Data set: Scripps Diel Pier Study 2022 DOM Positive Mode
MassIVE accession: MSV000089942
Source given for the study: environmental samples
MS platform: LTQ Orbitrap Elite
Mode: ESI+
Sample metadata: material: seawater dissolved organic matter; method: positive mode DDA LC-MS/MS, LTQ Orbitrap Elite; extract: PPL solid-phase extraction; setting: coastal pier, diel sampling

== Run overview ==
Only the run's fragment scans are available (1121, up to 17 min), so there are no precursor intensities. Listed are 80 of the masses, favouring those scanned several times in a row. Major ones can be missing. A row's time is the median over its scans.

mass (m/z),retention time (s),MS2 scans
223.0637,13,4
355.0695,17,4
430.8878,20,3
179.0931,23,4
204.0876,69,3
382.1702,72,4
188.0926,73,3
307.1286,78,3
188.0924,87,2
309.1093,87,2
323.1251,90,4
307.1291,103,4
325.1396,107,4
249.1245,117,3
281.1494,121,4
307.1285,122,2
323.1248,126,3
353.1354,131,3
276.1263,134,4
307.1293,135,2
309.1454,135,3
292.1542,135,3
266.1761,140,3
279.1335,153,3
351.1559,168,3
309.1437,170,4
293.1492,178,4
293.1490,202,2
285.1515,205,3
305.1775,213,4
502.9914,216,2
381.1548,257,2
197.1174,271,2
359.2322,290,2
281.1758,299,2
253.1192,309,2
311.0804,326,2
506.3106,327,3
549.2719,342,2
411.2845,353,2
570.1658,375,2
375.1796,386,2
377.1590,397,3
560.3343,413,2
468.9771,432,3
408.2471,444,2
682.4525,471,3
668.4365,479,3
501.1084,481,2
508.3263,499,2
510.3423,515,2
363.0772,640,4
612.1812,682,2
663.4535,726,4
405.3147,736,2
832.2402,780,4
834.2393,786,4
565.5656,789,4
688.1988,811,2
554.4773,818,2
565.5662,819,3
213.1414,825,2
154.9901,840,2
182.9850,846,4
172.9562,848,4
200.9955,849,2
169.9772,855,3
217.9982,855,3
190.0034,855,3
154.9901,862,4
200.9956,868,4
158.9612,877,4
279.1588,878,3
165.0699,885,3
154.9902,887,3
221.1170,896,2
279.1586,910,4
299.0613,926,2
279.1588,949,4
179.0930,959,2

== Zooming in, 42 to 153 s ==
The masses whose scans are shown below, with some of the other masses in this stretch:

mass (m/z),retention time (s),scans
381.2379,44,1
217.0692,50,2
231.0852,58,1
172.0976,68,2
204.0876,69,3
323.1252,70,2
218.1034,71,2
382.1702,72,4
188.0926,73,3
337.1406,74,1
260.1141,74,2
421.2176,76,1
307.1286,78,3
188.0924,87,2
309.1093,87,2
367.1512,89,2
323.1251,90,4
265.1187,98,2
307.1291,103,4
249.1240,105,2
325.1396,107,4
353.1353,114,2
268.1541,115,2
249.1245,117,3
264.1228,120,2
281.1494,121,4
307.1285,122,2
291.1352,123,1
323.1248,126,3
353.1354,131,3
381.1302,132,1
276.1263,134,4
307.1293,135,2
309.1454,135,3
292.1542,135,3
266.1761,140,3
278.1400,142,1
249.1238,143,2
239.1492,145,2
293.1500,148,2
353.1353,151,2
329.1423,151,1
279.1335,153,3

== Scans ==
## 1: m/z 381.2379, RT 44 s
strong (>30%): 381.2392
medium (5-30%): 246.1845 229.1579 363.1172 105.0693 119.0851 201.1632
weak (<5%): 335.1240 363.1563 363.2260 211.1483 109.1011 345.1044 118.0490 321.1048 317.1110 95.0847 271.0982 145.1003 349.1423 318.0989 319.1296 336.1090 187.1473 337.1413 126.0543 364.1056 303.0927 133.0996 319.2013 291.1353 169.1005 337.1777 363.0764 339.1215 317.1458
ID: Tentative formulas, best first: C20H33N2O5+ 0.90. Top candidate: [M+H]+ of C20H32N2O5. If C20H33N2O5+: assigned product ions: 363.2260 C20H31N2O4+, 246.1845 C16H24NO+, 229.1579 C16H21O+, 201.1632 C15H21+, 145.1003 C11H13+, 119.0851 C9H11+, 118.0490 C4H8NO3+, 109.1011 C8H13+, 105.0693 C8H9+, 95.0847 C7H11+.

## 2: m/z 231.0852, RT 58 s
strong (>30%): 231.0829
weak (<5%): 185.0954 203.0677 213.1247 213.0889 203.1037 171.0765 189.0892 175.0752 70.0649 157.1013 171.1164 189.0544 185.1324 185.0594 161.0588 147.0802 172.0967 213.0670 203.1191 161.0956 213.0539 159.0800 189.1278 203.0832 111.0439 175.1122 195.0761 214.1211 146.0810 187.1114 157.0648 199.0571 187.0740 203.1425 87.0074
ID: By mass alone: 171.1164 C13H15+, 111.0439 C6H7O2+, 87.0074 C3H3O3+, 70.0649 C4H8N+. Possible markers: 70.0649 (proline immonium).

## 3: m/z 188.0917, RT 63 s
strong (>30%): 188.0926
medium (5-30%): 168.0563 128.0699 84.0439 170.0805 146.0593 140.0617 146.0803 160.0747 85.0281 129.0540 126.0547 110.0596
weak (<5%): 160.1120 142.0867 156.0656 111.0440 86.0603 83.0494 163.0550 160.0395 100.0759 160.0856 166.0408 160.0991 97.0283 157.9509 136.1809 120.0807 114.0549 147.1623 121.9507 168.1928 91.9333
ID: Losses from the precursor: H2O to 170.0805, C2H2O to 146.0803, CH2O2 to 142.0867, C2H4O2 to 128.0699. By mass alone: 170.0805 C8H12NO3+, 160.0856 C9H10N3+, 146.0803 C6H12NO3+, 129.0540 C6H9O3+, 128.0699 C6H10NO2+, 126.0547 C6H8NO2+, 111.0440 C6H7O2+, 110.0596 C6H8NO+, 97.0283 C5H5O2+, 85.0281 C4H5O2+, 84.0439 C4H6NO+, 83.0494 C5H7O+. Possible markers: 84.0439 (glutamate or glutamine fragment).

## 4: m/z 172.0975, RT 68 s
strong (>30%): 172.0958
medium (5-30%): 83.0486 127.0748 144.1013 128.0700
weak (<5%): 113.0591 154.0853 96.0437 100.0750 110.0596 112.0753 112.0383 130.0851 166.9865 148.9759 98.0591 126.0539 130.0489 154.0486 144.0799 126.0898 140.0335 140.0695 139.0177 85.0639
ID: Ion C8H14NO3+, likely [M+H]+ of C8H13NO3; structure open.
Peaks:
  172.0958 C8H14NO3+ (precursor)
  154.0853 C8H12NO2+
  144.1013 C7H14NO2+
  130.0851 C6H12NO2+
  128.0700 C6H10NO2+
  127.0748 C7H11O2+
  113.0591 C6H9O2+
  112.0753 C6H10NO+
  112.0383 C5H6NO2+
  110.0596 C6H8NO+
  100.0750 C5H10NO+
  98.0591 C5H8NO+
  96.0437 C5H6NO+
  83.0486 C5H7O+
Candidates for C8H13NO3 [M+H]+, with the chance of each:
  1,4-dioxa-8-azaspiro[4.5]decane-8-carbaldehyde, O=CN1CCC2(CC1)OCCO2, p=0.35
  1,4-dioxa-9-azaspiro[4.5]decane-9-carbaldehyde, O=CN1CCCC2(C1)OCCO2, p=0.07
  not listed, p=0.58

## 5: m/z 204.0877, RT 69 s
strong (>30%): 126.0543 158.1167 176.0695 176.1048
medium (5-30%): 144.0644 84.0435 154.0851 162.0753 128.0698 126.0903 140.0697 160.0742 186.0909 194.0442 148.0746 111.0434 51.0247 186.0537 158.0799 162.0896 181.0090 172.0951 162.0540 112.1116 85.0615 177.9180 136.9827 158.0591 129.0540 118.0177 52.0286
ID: By mass alone: 162.0753 C6H12NO4+, 140.0697 C7H10NO2+, 129.0540 C6H9O3+, 128.0698 C6H10NO2+, 126.0543 C6H8NO2+, 112.1116 C7H14N+, 111.0434 C6H7O2+, 84.0435 C4H6NO+. Possible markers: 84.0435 (glutamate or glutamine fragment).

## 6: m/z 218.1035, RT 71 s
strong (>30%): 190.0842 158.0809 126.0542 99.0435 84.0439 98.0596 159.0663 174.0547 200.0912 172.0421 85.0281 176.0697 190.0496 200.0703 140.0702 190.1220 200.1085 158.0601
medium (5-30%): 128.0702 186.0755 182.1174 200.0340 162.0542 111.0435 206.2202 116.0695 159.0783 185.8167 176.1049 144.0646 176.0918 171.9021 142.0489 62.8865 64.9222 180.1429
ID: Losses from the precursor: H2O to 200.0912, CH4O to 186.0755, C2H2O to 176.0918, C2H4O2 to 158.0809. By mass alone: 158.0809 C7H12NO3+, 140.0702 C7H10NO2+, 128.0702 C6H10NO2+, 126.0542 C6H8NO2+, 111.0435 C6H7O2+, 99.0435 C5H7O2+, 98.0596 C5H8NO+, 85.0281 C4H5O2+, 84.0439 C4H6NO+. Possible markers: 84.0439 (glutamate or glutamine fragment).

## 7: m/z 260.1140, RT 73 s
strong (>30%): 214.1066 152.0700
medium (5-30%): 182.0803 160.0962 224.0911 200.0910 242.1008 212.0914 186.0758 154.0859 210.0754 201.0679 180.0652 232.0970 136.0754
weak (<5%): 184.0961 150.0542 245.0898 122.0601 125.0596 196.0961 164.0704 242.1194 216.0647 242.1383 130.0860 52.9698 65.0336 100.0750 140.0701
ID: Losses from the precursor: 2 H2O to 224.0911. By mass alone: 160.0962 C7H14NO3+, 154.0859 C8H12NO2+, 152.0700 C8H10NO2+, 136.0754 C8H10NO+.

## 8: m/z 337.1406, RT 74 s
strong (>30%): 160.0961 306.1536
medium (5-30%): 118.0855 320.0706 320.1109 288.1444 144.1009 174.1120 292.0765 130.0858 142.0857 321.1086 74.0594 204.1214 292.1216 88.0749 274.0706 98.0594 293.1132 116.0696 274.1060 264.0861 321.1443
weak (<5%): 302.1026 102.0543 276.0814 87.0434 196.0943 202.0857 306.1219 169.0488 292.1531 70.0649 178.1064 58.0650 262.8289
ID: By mass alone: 174.1120 C8H16NO3+, 160.0961 C7H14NO3+, 144.1009 C7H14NO2+, 142.0857 C7H12NO2+, 130.0858 C6H12NO2+, 118.0855 C5H12NO2+, 116.0696 C5H10NO2+, 98.0594 C5H8NO+, 88.0749 C4H10NO+, 74.0594 C3H8NO+.

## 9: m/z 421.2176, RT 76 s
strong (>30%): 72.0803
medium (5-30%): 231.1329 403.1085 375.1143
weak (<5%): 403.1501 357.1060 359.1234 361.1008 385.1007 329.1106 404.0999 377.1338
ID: By mass alone: 72.0803 C4H10N+. Tentative formulas, best first: C18H33N2O9+ 0.09.

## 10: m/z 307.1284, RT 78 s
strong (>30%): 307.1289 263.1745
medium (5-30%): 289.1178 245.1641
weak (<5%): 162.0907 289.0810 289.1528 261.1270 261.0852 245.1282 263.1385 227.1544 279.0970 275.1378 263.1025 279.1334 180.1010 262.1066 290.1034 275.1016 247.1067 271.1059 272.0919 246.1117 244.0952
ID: Best ion formula, uncertain: C15H19N2O5+. This scan alone may not settle the call.

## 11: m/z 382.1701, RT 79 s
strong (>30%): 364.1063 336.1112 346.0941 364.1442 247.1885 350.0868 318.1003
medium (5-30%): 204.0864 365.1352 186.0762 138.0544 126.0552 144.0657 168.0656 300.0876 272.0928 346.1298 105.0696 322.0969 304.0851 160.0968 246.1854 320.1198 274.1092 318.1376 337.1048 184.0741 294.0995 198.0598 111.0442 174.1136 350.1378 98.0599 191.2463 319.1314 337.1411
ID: Best ion formula, uncertain: C15H28NO10+. This scan alone may not settle the call.

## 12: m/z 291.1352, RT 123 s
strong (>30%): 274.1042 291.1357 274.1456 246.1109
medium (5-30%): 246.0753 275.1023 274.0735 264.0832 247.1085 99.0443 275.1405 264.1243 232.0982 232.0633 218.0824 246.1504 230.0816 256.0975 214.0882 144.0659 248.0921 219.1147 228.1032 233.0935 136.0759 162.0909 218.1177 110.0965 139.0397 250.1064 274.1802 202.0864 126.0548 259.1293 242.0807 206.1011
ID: Losses from the precursor: HCN to 264.1243, H2O + NH3 to 256.0975. By mass alone: 126.0548 C6H8NO2+, 110.0965 C7H12N+.

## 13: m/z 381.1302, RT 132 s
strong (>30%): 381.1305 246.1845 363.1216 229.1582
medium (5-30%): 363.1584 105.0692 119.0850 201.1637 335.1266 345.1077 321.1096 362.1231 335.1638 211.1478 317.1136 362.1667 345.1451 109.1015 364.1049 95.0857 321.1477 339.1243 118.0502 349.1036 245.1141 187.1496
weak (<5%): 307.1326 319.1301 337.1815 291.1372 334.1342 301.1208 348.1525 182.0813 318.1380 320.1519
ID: Best ion formula, uncertain: C20H22NaO6+.

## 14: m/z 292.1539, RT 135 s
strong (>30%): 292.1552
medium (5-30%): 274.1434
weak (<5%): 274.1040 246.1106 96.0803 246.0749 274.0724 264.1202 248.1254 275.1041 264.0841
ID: Losses from the precursor: H2O to 274.1434, C2H6O to 246.1106. By mass alone: 96.0803 C6H10N+.

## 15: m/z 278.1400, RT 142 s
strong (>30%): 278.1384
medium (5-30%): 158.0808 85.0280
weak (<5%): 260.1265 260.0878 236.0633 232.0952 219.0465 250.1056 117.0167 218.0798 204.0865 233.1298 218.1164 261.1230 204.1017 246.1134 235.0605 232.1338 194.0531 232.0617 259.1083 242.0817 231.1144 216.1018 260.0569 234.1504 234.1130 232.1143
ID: By mass alone: 158.0808 C7H12NO3+, 85.0280 C4H5O2+.

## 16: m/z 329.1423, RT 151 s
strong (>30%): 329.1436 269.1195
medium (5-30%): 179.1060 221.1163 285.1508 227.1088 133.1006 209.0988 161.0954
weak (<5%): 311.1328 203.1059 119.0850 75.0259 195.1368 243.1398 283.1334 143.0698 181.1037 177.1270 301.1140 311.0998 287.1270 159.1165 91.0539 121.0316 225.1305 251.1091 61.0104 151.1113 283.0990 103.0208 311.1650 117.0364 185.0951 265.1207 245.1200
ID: Losses from the precursor: CO2 to 285.1508, C2H4O2 to 269.1195. Tentative formulas, best first: C16H25O5S+ 0.57. If C16H25O5S+: assigned product ions: 285.1508 C15H25O3S+, 269.1195 C14H21O3S+, 243.1398 C13H23O2S+, 227.1088 C12H19O2S+, 221.1163 C13H17O3+, 209.0988 C12H17OS+, 203.1059 C13H15O2+, 195.1368 C12H19O2+, 181.1037 C11H17S+, 179.1060 C11H15O2+, 177.1270 C12H17O+, 161.0954 C11H13O+, 159.1165 C12H15+, 143.0698 C7H11O3+, 133.1006 C10H13+, 121.0316 C4H9O2S+, 119.0850 C9H11+, 91.0539 C7H7+, 75.0259 C3H7S+.

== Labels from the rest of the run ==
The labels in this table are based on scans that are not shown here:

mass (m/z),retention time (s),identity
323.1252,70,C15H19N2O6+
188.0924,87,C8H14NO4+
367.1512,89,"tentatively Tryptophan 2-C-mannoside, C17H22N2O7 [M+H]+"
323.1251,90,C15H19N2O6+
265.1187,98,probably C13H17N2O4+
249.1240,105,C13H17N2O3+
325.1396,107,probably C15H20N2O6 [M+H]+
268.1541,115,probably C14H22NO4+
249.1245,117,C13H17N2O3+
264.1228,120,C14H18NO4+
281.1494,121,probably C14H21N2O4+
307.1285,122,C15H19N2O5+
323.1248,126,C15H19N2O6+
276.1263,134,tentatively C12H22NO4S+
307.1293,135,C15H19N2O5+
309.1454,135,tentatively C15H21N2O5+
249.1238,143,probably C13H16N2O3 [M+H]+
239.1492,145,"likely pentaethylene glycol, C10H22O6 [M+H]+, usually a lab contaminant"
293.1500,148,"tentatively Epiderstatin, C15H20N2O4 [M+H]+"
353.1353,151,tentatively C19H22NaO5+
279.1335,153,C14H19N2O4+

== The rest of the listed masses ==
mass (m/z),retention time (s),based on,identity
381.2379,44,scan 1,unassigned
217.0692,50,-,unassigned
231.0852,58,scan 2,unassigned
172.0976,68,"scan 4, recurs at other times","probably C8H13NO3 [M+H]+ (perhaps background, or a peak's tail)"
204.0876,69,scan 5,unassigned
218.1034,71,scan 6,unassigned
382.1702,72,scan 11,tentatively C15H28NO10+
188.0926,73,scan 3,unassigned
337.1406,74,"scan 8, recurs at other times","unassigned (perhaps background, or a peak's tail)"
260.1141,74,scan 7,unassigned
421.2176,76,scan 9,unassigned
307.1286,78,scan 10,tentatively C15H19N2O5+
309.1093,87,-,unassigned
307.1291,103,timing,probably [M+H-H2O]+ of the molecule that gives 325.1396 (C15H20N2O6)
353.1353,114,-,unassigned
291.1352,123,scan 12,unassigned
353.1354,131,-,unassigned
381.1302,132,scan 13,tentatively C20H22NaO6+
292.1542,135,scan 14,unassigned
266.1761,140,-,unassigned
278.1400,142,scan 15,unassigned
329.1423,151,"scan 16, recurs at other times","unassigned (perhaps background, or a peak's tail)"

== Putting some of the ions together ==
- At 107 s, 2 masses probably come from one molecule, C15H20N2O6: 325.1396 [M+H]+ and 307.1291 [M+H-H2O]+.